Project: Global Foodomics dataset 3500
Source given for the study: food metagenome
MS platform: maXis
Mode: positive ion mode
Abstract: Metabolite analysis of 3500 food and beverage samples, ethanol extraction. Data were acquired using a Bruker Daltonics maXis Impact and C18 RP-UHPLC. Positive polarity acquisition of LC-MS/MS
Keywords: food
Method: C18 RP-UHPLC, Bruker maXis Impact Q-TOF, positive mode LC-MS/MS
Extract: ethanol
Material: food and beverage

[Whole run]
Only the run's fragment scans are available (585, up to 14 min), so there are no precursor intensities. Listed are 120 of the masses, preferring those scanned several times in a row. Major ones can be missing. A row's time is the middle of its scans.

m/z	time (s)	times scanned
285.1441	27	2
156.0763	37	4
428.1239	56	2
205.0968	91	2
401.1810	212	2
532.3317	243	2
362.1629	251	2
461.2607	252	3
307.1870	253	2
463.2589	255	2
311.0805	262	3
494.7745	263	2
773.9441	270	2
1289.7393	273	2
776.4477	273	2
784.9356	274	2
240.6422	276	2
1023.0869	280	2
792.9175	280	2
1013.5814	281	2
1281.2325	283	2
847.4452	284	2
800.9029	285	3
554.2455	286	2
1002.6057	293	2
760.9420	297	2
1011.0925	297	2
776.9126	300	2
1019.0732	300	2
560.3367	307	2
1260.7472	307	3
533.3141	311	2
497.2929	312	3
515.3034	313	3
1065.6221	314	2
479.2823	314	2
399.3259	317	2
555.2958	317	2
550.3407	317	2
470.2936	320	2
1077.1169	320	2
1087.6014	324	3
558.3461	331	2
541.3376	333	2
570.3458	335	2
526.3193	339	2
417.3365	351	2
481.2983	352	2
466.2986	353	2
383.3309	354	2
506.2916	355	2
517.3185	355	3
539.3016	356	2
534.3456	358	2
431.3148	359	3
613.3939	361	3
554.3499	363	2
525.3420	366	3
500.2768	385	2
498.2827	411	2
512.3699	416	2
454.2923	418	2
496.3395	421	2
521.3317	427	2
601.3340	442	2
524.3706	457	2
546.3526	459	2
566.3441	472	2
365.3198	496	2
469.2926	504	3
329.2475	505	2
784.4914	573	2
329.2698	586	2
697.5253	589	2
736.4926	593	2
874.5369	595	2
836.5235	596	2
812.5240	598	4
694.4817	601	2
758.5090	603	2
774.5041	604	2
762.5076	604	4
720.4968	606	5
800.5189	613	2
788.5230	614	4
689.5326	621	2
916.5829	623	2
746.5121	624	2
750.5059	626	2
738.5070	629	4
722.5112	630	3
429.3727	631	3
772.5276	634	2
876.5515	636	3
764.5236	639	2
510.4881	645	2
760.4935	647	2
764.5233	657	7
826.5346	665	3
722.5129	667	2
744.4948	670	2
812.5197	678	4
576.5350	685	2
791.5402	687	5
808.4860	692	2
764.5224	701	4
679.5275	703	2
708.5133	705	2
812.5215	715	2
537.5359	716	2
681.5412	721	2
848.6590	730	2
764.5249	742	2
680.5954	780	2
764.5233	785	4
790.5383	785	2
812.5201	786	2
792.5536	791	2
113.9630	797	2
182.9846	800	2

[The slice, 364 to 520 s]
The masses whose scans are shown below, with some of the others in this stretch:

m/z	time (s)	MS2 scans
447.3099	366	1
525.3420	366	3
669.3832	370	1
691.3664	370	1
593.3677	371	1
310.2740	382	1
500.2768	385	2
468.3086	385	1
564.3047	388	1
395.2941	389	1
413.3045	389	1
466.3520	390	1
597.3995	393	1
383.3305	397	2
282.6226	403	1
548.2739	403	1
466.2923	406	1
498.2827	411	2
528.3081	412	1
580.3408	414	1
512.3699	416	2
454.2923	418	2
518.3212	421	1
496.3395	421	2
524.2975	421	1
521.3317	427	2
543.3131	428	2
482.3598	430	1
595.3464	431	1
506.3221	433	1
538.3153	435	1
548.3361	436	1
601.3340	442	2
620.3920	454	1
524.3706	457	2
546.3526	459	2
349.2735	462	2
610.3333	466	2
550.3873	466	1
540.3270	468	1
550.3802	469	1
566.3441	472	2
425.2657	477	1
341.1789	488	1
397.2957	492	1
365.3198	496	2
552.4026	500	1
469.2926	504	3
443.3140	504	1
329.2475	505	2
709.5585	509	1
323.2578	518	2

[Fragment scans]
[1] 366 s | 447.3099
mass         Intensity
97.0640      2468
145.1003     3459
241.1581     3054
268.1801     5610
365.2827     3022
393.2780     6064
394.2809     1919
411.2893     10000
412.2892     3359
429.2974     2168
Tentatively 7alpha,12alpha-dihydroxy-3-oxocholest-4-en-27-oic acid, CC(CCCC(C)C1CCC2C3C(O)CC4=CC(=O)CCC4(C)C3CC(O)C12C)C(=O)O (C27H42O5, [M+H]+). (p = 0.69). Likely class: Steroids and steroid derivatives.
Structure candidates for C27H42O5 [M+H]+, most likely first: 0.69 7alpha,12alpha-dihydroxy-3-oxocholest-4-en-27-oic acid, CC(CCCC(C)C1CCC2C3C(O)CC4=CC(=O)CCC4(C)C3CC(O)C12C)C(=O)O | 0.05 CC(CCC(=O)C(C)(C)O)C1CCC2C3C(O)CC4=CC(=O)CCC4(C)C3CC(O)C12C | 0.26 other

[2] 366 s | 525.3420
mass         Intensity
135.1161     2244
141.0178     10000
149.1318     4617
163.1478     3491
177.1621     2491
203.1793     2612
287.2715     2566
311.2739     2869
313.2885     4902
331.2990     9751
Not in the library, but it fragments like Lithocholic acid 3-glucuronide (CC(CCC(=O)O)C1CCC2C3CCC4CC(OC5OC(C(=O)O)C(O)C(O)C5O)CCC4(C)C3CCC12C) offset by -27.9949 = -CO. (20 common, 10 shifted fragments) That gives C29H48O8 ([M+H]+). The formula is firmer than the structure.

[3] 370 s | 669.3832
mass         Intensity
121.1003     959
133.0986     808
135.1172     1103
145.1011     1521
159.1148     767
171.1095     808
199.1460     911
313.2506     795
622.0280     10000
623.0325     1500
Tentative composition C35H57O12+. Some main peaks are unassigned, so the spectrum may be mixed.

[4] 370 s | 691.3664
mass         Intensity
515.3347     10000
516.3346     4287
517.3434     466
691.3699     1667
Tentative composition C35H56NaO12+. (p = 0.84)

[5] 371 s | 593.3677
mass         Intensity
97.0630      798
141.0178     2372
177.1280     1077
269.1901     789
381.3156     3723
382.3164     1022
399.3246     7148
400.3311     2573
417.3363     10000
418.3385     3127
Likely formula C33H52O9 ([M+H]+, ion C33H53O9+). (p = 0.97) Likely class: Steroids and steroid derivatives.

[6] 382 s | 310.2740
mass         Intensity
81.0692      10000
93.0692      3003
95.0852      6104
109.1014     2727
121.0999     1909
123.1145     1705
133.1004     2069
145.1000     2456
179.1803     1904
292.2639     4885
Composition C19H36NO2+; not identified further. (p = 1.00)

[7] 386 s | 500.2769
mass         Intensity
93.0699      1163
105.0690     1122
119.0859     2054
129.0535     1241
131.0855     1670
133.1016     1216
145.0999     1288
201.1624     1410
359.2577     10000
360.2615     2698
LPE 20:5, C25H42NO7P, [M+H]+; lysophosphatidylethanolamine by its class-specific fragments.

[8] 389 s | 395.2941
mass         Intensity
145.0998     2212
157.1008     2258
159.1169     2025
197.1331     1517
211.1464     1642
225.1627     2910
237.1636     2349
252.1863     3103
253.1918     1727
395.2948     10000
Tentative composition C27H39O2+. (p = 0.69) Likely class: Steroids and steroid derivatives.

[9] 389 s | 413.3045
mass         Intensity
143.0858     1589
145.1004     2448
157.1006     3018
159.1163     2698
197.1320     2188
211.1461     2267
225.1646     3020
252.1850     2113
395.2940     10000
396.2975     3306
Composition C27H41O3+; not identified further. (p = 1.00). Likely class: Steroids and steroid derivatives.
Structure candidates for C27H40O3 [M+H]+, most likely first: 0.22 Calcipotriol, C=C1C(=CC=C2CCCC3(C)C2CCC3C(C)C=CC(O)C2CC2)CC(O)CC1O | 0.05 C=C1C(=CC=C2CCCC3(C)C2CCC3C(C)C=C=CC(C)(C)O)CC(O)CC1O | 0.73 other

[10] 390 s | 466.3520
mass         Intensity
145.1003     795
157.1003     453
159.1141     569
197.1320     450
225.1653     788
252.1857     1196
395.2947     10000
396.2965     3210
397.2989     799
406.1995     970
Tentative composition C27H48NO5+. The call may need more than this one scan.

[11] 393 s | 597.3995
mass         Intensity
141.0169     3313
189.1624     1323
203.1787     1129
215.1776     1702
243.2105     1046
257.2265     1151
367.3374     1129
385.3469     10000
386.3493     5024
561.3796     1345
Likely formula C33H56O9 ([M+H]+, ion C33H57O9+).

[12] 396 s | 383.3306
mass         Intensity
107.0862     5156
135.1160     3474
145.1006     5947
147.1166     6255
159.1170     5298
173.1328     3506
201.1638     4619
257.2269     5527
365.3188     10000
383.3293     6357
Composition C27H43O+; not identified further. (p = 1.00) Likely class: Steroids and steroid derivatives.

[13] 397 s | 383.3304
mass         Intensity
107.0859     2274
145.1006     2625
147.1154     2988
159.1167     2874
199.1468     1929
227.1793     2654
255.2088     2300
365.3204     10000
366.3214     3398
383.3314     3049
Likely formula C27H46O3 ([M+H-2H2O]+, ion C27H43O+). (p = 0.90) Likely class: Steroids and steroid derivatives.

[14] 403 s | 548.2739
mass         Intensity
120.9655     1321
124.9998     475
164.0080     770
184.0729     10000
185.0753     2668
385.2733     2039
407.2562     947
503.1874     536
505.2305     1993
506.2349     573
Composition C27H44NNaO7P+; not identified further. (p = 0.97) Likely class: Glycerophospholipids.

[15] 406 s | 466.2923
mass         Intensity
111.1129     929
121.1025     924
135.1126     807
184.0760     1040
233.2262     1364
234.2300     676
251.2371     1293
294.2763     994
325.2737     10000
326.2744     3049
Composition C22H45NO7P+; not identified further. (p = 0.97) Likely class: Glycerophospholipids. A better scan would help confirm this.

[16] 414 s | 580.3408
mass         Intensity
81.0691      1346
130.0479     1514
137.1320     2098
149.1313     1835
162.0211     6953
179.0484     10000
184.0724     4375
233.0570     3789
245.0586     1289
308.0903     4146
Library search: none. No formula scored well. Low-mass fragments fit 149.1313 C11H17+, 137.1320 C10H17+, 81.0691 C6H9+.

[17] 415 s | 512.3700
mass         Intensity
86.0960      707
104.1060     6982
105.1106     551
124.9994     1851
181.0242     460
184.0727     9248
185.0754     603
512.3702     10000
Composition C25H55NO7P+; not identified further. (p = 0.99) Likely class: Glycerophospholipids.

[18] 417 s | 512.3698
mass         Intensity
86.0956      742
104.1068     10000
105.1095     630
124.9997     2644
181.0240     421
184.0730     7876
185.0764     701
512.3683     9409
Composition C25H55NO7P+; not identified further. (p = 0.99) Likely class: Glycerophospholipids.

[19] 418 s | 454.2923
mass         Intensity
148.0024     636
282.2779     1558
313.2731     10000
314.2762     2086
LPE 16:0, C21H44NO7P, [M+H]+; lysophosphatidylethanolamine by its class-specific fragments. Branching and the place of the chain on the backbone are not determined.

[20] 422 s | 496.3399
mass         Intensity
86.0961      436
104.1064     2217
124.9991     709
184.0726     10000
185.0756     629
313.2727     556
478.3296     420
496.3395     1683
LPC 16:0, C24H50NO7P, [M+H]+; lysophosphatidylcholine by its class-specific fragments.

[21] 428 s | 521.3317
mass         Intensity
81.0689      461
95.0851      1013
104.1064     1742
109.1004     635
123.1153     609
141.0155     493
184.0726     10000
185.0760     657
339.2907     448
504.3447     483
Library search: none. No formula scored well. Low-mass fragments fit 109.1004 C8H13+, 104.1064 C5H14NO+, 95.0851 C7H11+. Possible markers: 104.1064 (choline).

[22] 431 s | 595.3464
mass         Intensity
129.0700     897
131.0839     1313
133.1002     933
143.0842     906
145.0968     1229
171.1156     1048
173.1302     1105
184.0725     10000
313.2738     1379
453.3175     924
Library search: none. No formula scored well. Low-mass fragments fit 171.1156 C13H15+, 145.0968 C6H13N2O2+, 143.0842 C11H11+, 133.1002 C10H13+, 129.0700 C10H9+.

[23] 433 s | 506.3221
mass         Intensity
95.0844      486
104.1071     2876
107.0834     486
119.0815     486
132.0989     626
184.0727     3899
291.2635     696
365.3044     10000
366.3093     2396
Composition C25H49NO7P+; not identified further. (p = 0.99) Likely class: Glycerophospholipids.

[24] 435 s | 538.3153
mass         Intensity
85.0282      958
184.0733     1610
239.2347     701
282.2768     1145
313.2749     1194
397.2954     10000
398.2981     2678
Composition C25H49NO9P+; not identified further.

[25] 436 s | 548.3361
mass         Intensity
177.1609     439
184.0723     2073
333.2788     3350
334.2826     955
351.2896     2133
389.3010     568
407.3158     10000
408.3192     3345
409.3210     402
Composition C27H51NO8P+; not identified further. (p = 0.99) Likely class: Glycerophospholipids.

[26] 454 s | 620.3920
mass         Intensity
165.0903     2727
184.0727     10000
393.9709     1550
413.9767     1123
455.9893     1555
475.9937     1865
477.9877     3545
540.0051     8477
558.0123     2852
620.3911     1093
Tentative composition C31H59NO9P+.

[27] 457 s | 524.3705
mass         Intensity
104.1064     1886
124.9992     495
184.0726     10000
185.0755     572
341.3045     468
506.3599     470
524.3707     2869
LPC 18:0, C26H54NO7P, [M+H]+; lysophosphatidylcholine by its class-specific fragments.

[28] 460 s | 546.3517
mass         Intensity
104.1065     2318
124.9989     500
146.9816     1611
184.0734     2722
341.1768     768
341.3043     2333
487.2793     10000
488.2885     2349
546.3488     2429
Elutes with scan 27, and together they fit one molecule, C26H54NO7P, as [M+H]+ there and [M+Na]+ here. LPC 18:0, C26H54NO7P, [M+Na]+ (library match). (lysophosphatidylcholine)

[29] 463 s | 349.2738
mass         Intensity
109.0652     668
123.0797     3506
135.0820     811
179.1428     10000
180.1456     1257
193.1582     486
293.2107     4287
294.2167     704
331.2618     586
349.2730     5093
Composition C22H37O3+; not identified further. (p = 0.99)

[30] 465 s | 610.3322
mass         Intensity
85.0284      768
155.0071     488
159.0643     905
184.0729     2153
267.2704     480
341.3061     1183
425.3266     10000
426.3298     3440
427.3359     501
Tentatively the lipid PS 22:1;O (C28H52NO11P, [M+H]+). (p = 0.92)

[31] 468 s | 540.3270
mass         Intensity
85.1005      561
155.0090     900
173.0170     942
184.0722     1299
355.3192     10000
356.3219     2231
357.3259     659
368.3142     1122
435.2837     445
Likely the lipid LPS 19:0 (C25H50NO9P, [M+H]+). (p = 0.89)

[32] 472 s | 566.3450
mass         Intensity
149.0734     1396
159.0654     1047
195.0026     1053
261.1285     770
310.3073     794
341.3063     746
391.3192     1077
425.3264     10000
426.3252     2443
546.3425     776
Composition C27H53NO9P+; not identified further. (p = 0.98) Likely class: Glycerophospholipids.

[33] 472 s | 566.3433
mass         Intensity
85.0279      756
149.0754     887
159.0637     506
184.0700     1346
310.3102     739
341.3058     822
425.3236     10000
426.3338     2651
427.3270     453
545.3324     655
Composition C27H53NO9P+; not identified further. (p = 0.98) Likely class: Glycerophospholipids.

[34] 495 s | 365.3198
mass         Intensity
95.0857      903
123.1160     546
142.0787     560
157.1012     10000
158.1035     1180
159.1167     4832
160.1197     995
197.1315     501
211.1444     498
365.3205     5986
Tentative composition C27H41+. (p = 0.82)

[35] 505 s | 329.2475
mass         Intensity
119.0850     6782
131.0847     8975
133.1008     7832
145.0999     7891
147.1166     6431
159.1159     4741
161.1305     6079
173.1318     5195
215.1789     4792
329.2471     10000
Composition C22H33O2+; not identified further. (p = 1.00) Likely class: Fatty Acyls.

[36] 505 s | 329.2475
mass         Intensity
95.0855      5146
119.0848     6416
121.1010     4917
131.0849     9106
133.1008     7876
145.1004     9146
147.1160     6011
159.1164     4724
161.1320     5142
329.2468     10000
Composition C22H33O2+; not identified further. (p = 1.00) Likely class: Fatty Acyls.

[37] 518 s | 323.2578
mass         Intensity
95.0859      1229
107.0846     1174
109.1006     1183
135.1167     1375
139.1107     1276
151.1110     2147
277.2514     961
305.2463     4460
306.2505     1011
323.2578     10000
Likely formula C20H34O3 ([M+H]+, ion C20H35O3+). (p = 0.96).
Structure candidates for C20H34O3 [M+H]+, most likely first: 0.47 CCCc1oc(CCCCCCCCCCC(=O)O)c(C)c1C | 0.04 CC1=C(CCC(C)CCCC(C)CC(=O)O)C(C)(C)CCC1=O | 0.49 other

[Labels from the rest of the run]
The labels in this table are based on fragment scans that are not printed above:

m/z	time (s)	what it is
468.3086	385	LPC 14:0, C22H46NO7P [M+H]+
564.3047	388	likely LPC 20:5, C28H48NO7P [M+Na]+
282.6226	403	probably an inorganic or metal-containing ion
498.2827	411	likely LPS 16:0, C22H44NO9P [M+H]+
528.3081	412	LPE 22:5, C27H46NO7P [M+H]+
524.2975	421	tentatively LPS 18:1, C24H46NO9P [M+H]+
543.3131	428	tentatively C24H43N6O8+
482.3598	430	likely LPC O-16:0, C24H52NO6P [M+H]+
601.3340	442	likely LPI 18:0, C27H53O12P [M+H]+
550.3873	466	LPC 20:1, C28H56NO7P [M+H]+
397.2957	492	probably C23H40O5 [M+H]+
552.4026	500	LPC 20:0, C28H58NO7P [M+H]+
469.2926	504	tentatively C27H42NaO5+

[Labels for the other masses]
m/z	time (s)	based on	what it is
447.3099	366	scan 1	tentatively 7alpha,12alpha-dihydroxy-3-oxocholest-4-en-27-oic acid, C27H42O5 [M+H]+
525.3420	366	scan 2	probably C29H48O8 [M+H]+
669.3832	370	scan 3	tentatively C35H57O12+ (the spectrum may be mixed)
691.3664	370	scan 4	tentatively C35H56NaO12+
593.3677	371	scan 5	probably C33H52O9 [M+H]+
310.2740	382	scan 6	C19H36NO2+
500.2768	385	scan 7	LPE 20:5, C25H42NO7P [M+H]+
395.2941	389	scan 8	tentatively C27H39O2+
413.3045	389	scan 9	C27H41O3+
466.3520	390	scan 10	tentatively C27H48NO5+
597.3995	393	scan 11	probably C33H56O9 [M+H]+
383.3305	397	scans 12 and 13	probably C27H46O3 [M+H-2H2O]+
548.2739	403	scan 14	C27H44NNaO7P+
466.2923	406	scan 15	probably C22H45NO7P+
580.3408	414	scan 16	unassigned
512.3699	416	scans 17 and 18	C25H55NO7P+
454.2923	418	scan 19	LPE 16:0, C21H44NO7P [M+H]+
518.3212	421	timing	probably [M+Na]+ of the molecule that gives 496.3395 (LPC 16:0)
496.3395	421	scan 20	LPC 16:0, C24H50NO7P [M+H]+
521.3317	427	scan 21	unassigned
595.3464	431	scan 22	unassigned
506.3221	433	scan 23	C25H49NO7P+
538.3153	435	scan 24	probably C25H49NO9P+
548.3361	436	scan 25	C27H51NO8P+
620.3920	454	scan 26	tentatively C31H59NO9P+
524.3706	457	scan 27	LPC 18:0, C26H54NO7P [M+H]+
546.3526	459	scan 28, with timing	probably [M+Na]+ of the molecule that gives 524.3706 (LPC 18:0)
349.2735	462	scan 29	C22H37O3+
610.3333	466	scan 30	tentatively PS 22:1;O, C28H52NO11P [M+H]+
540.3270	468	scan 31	likely LPS 19:0, C25H50NO9P [M+H]+
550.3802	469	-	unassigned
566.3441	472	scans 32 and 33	C27H53NO9P+
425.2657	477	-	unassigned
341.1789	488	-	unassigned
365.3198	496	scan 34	tentatively C27H41+
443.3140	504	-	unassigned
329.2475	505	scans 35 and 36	C22H33O2+
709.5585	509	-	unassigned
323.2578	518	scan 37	probably C20H34O3 [M+H]+

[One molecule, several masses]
- At 421 s, 2 masses probably come from one molecule, LPC 16:0 (C24H50NO7P): 496.3395 [M+H]+ and 518.3212 [M+Na]+.
- At 457 s, 2 masses probably come from one molecule, LPC 18:0 (C26H54NO7P): 524.3706 [M+H]+ and 546.3526 [M+Na]+.